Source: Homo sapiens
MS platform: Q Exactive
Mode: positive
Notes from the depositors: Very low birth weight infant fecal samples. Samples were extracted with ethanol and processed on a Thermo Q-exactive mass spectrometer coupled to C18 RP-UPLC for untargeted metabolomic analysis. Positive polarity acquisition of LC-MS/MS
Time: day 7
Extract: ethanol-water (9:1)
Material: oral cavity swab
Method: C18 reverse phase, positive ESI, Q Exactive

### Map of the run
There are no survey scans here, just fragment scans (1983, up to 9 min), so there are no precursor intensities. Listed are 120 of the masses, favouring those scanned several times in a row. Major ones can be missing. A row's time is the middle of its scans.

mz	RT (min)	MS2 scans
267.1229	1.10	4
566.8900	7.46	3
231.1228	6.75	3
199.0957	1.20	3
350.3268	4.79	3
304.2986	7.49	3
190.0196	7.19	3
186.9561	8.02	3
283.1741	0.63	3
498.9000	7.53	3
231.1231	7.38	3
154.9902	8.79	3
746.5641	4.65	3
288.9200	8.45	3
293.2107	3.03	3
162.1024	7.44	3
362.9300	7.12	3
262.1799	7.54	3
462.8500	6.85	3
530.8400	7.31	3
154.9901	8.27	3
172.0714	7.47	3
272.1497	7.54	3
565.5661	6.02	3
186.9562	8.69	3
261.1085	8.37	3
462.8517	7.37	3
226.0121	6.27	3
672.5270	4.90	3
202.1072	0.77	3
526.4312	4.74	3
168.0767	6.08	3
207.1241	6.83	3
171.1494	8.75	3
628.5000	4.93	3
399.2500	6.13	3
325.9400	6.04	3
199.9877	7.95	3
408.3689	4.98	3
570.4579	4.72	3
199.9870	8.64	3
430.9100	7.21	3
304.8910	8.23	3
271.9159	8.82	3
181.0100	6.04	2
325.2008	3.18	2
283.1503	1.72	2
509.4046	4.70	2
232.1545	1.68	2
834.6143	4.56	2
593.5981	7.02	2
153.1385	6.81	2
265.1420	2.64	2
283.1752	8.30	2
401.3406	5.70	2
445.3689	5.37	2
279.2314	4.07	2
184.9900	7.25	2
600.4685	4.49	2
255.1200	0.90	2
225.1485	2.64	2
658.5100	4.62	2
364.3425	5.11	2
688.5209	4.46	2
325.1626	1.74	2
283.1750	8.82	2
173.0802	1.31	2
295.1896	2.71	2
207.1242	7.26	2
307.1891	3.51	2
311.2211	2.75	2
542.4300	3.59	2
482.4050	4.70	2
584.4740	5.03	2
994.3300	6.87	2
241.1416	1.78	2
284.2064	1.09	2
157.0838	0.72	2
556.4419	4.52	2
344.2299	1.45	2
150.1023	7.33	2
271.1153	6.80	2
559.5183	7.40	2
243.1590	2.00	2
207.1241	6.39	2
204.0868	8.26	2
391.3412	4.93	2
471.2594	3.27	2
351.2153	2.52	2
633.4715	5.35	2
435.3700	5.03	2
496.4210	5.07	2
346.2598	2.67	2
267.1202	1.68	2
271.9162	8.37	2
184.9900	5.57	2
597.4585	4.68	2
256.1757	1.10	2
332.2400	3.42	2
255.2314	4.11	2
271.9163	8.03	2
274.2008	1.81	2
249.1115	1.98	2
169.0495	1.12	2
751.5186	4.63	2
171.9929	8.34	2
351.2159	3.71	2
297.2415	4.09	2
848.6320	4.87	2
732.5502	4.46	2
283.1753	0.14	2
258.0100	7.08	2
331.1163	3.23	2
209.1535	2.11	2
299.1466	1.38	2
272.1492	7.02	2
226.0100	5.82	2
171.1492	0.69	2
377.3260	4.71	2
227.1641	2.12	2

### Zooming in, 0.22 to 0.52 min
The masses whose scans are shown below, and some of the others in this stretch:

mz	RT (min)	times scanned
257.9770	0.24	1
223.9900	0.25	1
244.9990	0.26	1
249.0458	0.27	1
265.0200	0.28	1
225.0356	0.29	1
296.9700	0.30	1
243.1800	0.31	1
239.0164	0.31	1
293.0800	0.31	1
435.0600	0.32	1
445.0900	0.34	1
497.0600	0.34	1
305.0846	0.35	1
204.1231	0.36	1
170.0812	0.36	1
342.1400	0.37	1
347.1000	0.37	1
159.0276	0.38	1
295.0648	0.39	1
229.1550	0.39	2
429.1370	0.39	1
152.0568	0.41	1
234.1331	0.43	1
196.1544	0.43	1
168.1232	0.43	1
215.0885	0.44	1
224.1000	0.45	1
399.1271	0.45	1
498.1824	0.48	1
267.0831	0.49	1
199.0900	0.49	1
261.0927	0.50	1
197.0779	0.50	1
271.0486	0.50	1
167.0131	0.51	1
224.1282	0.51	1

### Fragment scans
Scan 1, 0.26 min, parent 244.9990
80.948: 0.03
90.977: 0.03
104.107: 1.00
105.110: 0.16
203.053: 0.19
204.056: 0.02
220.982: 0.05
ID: Reads as inorganic or metal-containing ion. A better scan would help confirm this.

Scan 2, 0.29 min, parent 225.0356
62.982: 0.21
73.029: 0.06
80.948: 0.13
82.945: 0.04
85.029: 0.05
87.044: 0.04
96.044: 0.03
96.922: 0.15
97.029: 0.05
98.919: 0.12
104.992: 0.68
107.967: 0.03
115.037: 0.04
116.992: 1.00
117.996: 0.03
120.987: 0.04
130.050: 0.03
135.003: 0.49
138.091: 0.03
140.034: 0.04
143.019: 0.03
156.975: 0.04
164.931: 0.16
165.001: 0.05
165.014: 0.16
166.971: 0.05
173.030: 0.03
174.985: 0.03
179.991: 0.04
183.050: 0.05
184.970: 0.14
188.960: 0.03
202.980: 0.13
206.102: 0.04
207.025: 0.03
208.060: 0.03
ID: Neutral losses: C2H4O2 to 165.014, C6H10O5 to 62.982. Low-mass fragments fit 73.029 C3H5O2+.

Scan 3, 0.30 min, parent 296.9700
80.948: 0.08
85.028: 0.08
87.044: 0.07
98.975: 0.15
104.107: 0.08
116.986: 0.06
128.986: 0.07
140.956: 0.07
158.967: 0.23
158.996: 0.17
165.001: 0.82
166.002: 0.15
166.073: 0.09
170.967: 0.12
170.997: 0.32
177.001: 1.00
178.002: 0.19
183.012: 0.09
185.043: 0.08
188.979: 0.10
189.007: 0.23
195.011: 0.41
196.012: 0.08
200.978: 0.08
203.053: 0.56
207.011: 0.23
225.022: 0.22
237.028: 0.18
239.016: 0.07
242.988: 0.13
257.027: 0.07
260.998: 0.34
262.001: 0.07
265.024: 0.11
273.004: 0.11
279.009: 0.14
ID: Likely calcium adduct ion: CaC5H9N2O8S+.

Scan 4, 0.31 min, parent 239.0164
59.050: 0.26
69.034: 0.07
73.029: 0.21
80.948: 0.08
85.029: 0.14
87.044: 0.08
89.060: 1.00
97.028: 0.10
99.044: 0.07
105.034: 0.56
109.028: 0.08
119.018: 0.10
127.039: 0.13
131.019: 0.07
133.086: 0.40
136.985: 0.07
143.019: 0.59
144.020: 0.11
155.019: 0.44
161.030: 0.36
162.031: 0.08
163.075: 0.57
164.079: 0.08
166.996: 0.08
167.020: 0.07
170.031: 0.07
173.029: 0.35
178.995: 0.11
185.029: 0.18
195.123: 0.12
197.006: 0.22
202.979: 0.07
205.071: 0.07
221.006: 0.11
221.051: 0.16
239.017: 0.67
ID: Neutral losses: H2O to 221.006, C2H2O to 197.006, C2H4O2 to 178.995. Low-mass fragments fit 87.044 C4H7O2+, 85.029 C4H5O2+, 73.029 C3H5O2+, 69.034 C4H5O+.

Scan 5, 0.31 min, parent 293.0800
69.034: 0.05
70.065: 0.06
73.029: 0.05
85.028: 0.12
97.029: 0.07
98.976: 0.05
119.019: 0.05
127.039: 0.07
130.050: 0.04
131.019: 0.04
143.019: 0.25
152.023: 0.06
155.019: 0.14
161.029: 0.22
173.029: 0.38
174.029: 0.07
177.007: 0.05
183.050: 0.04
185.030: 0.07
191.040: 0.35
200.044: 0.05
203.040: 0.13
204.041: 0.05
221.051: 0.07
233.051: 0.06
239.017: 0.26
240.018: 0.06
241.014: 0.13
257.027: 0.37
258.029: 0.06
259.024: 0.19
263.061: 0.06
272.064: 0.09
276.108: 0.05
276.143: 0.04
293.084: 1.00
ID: Low-mass fragments fit 130.050 C5H8NO3+, 85.028 C4H5O2+, 73.029 C3H5O2+, 70.065 C4H8N+. Often a marker: 70.065 (proline immonium); isomers are possible.

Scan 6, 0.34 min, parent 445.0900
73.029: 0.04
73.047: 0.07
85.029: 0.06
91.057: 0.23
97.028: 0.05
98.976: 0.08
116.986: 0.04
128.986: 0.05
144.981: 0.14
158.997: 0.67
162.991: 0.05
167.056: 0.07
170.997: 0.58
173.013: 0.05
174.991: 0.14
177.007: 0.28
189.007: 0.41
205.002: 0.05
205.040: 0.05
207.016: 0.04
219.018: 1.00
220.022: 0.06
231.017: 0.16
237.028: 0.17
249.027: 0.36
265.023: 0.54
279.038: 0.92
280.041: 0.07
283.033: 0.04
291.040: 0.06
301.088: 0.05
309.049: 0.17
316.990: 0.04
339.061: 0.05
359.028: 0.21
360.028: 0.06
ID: Reads as metal adduct ion.

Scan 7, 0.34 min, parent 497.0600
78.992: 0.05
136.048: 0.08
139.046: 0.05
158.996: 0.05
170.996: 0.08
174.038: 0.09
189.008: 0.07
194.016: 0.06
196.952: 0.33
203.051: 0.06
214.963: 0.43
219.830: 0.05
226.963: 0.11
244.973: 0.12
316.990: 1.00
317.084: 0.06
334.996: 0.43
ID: Reads as inorganic or metal-containing ion.

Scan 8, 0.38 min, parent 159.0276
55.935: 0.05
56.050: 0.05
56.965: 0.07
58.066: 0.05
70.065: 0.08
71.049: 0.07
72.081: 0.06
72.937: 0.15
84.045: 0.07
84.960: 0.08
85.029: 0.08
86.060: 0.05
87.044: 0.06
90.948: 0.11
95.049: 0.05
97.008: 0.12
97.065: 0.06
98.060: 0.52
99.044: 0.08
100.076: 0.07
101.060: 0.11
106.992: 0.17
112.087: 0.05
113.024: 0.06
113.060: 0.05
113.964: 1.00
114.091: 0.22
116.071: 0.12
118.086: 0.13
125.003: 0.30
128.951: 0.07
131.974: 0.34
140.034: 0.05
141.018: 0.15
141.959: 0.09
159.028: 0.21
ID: Ion formula probably C6H7O5+. The call may need more than this one scan. Much of the strong signal is not assigned to this ion.

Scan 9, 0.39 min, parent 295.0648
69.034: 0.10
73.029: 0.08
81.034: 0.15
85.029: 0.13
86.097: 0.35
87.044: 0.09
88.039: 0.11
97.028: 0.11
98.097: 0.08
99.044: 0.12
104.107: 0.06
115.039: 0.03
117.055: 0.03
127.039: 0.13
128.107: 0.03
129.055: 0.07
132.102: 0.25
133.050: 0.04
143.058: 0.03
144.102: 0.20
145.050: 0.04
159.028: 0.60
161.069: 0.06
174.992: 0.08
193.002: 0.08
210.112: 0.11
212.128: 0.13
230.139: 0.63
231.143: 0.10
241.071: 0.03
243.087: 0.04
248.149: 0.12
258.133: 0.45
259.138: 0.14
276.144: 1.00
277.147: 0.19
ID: Low-mass fragments fit 88.039 C3H6NO2+, 87.044 C4H7O2+, 86.097 C5H12N+, 85.029 C4H5O2+, 73.029 C3H5O2+, 69.034 C4H5O+. Often a marker: 86.097 (leucine or isoleucine immonium); isomers are possible.

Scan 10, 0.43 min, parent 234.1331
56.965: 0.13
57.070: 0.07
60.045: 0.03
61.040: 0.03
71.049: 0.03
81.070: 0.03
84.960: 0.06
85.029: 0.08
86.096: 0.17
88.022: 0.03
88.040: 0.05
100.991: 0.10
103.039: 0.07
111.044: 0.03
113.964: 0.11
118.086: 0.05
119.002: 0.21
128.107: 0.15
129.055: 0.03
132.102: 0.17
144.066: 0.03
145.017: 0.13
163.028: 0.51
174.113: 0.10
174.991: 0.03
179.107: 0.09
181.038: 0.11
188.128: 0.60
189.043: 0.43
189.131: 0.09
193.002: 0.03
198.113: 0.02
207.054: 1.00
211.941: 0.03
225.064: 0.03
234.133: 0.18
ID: Ion C10H20NO5+, likely [M+H]+ of C10H19NO5; structure open. Much of the strong signal is not assigned to this ion.

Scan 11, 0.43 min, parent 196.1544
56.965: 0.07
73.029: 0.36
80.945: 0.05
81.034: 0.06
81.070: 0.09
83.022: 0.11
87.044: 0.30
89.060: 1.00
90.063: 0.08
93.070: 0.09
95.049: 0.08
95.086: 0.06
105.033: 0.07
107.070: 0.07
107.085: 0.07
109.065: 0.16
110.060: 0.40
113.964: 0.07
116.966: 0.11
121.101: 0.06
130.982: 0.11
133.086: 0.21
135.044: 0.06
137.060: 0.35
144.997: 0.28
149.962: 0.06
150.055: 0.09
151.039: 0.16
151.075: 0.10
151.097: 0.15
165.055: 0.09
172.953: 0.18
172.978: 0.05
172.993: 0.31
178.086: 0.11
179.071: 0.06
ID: Ion formula probably C8H22NO4+.

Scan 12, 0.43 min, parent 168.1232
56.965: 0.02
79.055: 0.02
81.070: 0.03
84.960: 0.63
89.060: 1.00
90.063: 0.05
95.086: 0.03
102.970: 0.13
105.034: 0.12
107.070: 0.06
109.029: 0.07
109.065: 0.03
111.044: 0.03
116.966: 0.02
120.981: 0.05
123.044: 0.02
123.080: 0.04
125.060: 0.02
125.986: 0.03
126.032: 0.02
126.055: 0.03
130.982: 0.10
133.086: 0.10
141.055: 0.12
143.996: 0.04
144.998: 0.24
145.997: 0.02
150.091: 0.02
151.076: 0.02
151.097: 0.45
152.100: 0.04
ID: [M+NH4]+ of C6H14O4; best candidate, uncertain: Triethylene glycol, OCCOCCOCCO.
Chance of each structure for C6H14O4 [M+NH4]+:
Triethylene glycol, OCCOCCOCCO (0.69)
not listed (0.31)
Assigned peaks:
89.060 C4H9O2+
107.070 C4H11O3+ (C2H7NO lost)
133.086 C6H13O3+ (H2O + NH3 lost)
151.097 C6H15O4+ (NH3 lost)

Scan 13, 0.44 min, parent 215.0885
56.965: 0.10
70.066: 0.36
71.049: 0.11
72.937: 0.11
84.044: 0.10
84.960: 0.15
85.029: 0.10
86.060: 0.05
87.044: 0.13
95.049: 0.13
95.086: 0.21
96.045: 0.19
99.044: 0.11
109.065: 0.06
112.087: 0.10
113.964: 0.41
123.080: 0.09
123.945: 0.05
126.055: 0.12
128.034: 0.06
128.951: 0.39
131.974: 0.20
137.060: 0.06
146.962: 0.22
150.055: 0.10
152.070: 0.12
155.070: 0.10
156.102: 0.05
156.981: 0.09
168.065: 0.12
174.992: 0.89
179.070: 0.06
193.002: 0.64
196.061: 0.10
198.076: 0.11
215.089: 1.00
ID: Low-mass fragments fit 87.044 C4H7O2+, 86.060 C4H8NO+, 84.044 C4H6NO+.

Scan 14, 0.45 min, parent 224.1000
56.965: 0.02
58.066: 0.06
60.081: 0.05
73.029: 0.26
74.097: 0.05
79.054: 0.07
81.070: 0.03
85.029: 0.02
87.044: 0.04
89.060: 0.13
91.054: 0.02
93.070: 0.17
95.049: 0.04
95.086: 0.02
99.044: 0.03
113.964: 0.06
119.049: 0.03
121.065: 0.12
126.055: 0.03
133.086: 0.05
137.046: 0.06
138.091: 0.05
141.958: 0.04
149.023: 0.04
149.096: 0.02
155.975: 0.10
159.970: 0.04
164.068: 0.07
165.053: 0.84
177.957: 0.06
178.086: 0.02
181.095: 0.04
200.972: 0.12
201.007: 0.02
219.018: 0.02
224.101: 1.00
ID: Ion formula probably C8H15N3NaO3+.
Assigned peaks:
58.066 C3H8N+ (C5H7N2NaO3 lost)
60.081 C3H10N+ (C5H5N2NaO3 lost)
73.029 C3H5O2+ (C5H10N3NaO lost)
74.097 C4H12N+ (C4H3N2NaO3 lost)
79.054 C6H7+ (C2H8N3NaO3 lost)
81.070 C6H9+ (C2H6N3NaO3 lost)
87.044 C4H7O2+ (C4H8N3NaO lost)
89.060 C4H9O2+ (C4H6N3NaO lost)
93.070 C7H9+ (CH6N3NaO3 lost)
95.049 C6H7O+ (C2H8N3NaO2 lost)
99.044 C5H7O2+ (C3H8N3NaO lost)
126.055 C6H8NO2+ (C2H7N2NaO lost)
133.086 C6H13O3+ (C2H2N3Na lost)
138.091 C8H12NO+ (H3N2NaO2 lost)
164.068 C7H11NNaO2+ (CH4N2O lost)
165.053 C7H10NaO3+ (CH5N3 lost)
181.095 C7H14N2NaO2+ (HNCO lost)
224.101 C8H15N3NaO3+ precursor

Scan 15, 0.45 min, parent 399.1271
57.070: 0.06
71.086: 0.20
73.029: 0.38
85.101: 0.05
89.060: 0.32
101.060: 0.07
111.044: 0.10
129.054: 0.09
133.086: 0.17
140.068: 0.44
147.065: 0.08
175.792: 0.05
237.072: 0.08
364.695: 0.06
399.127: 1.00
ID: Ion formula probably C16H24NaO10+.
Assigned peaks:
57.070 C4H9+
71.086 C5H11+
73.029 C3H5O2+
85.101 C6H13+
89.060 C4H9O2+
101.060 C5H9O2+
111.044 C6H7O2+
129.054 C6H9O3+
133.086 C6H13O3+
147.065 C6H11O4+
237.072 C10H14NaO5+ (C6H10O5 lost)
399.127 C16H24NaO10+ precursor

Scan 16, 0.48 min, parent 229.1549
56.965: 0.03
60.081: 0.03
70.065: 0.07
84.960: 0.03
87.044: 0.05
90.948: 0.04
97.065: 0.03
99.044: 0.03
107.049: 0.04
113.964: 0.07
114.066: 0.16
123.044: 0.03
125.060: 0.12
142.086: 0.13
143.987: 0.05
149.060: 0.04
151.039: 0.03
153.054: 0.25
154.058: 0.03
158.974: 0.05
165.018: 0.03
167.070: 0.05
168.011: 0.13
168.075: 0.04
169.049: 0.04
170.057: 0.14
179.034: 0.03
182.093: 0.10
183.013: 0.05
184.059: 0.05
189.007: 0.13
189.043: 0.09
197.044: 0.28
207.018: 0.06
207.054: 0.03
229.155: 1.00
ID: Ion formula probably C11H21N2O3+. A better scan would help confirm this.

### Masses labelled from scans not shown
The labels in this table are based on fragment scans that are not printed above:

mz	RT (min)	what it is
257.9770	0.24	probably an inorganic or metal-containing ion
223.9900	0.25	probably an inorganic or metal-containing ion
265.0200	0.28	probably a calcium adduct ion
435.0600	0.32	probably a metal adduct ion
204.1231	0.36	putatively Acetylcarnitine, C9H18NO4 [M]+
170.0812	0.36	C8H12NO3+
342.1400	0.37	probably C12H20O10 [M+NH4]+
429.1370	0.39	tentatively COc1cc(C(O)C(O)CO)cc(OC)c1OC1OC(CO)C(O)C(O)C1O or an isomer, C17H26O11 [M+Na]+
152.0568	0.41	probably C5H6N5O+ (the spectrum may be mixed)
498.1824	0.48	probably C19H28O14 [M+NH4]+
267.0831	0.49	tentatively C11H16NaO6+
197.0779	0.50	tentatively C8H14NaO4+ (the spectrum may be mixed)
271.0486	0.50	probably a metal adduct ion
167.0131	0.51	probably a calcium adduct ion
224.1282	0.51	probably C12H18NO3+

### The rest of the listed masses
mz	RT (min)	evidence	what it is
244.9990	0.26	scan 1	probably an inorganic or metal-containing ion
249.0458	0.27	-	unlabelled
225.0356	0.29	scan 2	unlabelled
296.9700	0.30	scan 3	probably a calcium adduct ion
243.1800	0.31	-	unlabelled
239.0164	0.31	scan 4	unlabelled
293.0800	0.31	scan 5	unlabelled
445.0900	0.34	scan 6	probably a metal adduct ion
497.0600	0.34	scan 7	probably an inorganic or metal-containing ion
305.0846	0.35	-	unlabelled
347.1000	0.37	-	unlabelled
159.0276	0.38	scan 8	tentatively C6H7O5+ (the spectrum may be mixed)
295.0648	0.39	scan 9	unlabelled
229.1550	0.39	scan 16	tentatively C11H21N2O3+
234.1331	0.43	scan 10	probably C10H19NO5 [M+H]+ (the spectrum may be mixed)
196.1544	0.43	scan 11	tentatively C8H22NO4+
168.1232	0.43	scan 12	tentatively Triethylene glycol, C6H14O4 [M+NH4]+, usually a lab contaminant
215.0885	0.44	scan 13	unlabelled
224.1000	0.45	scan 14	tentatively C8H15N3NaO3+
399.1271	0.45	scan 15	tentatively C16H24NaO10+
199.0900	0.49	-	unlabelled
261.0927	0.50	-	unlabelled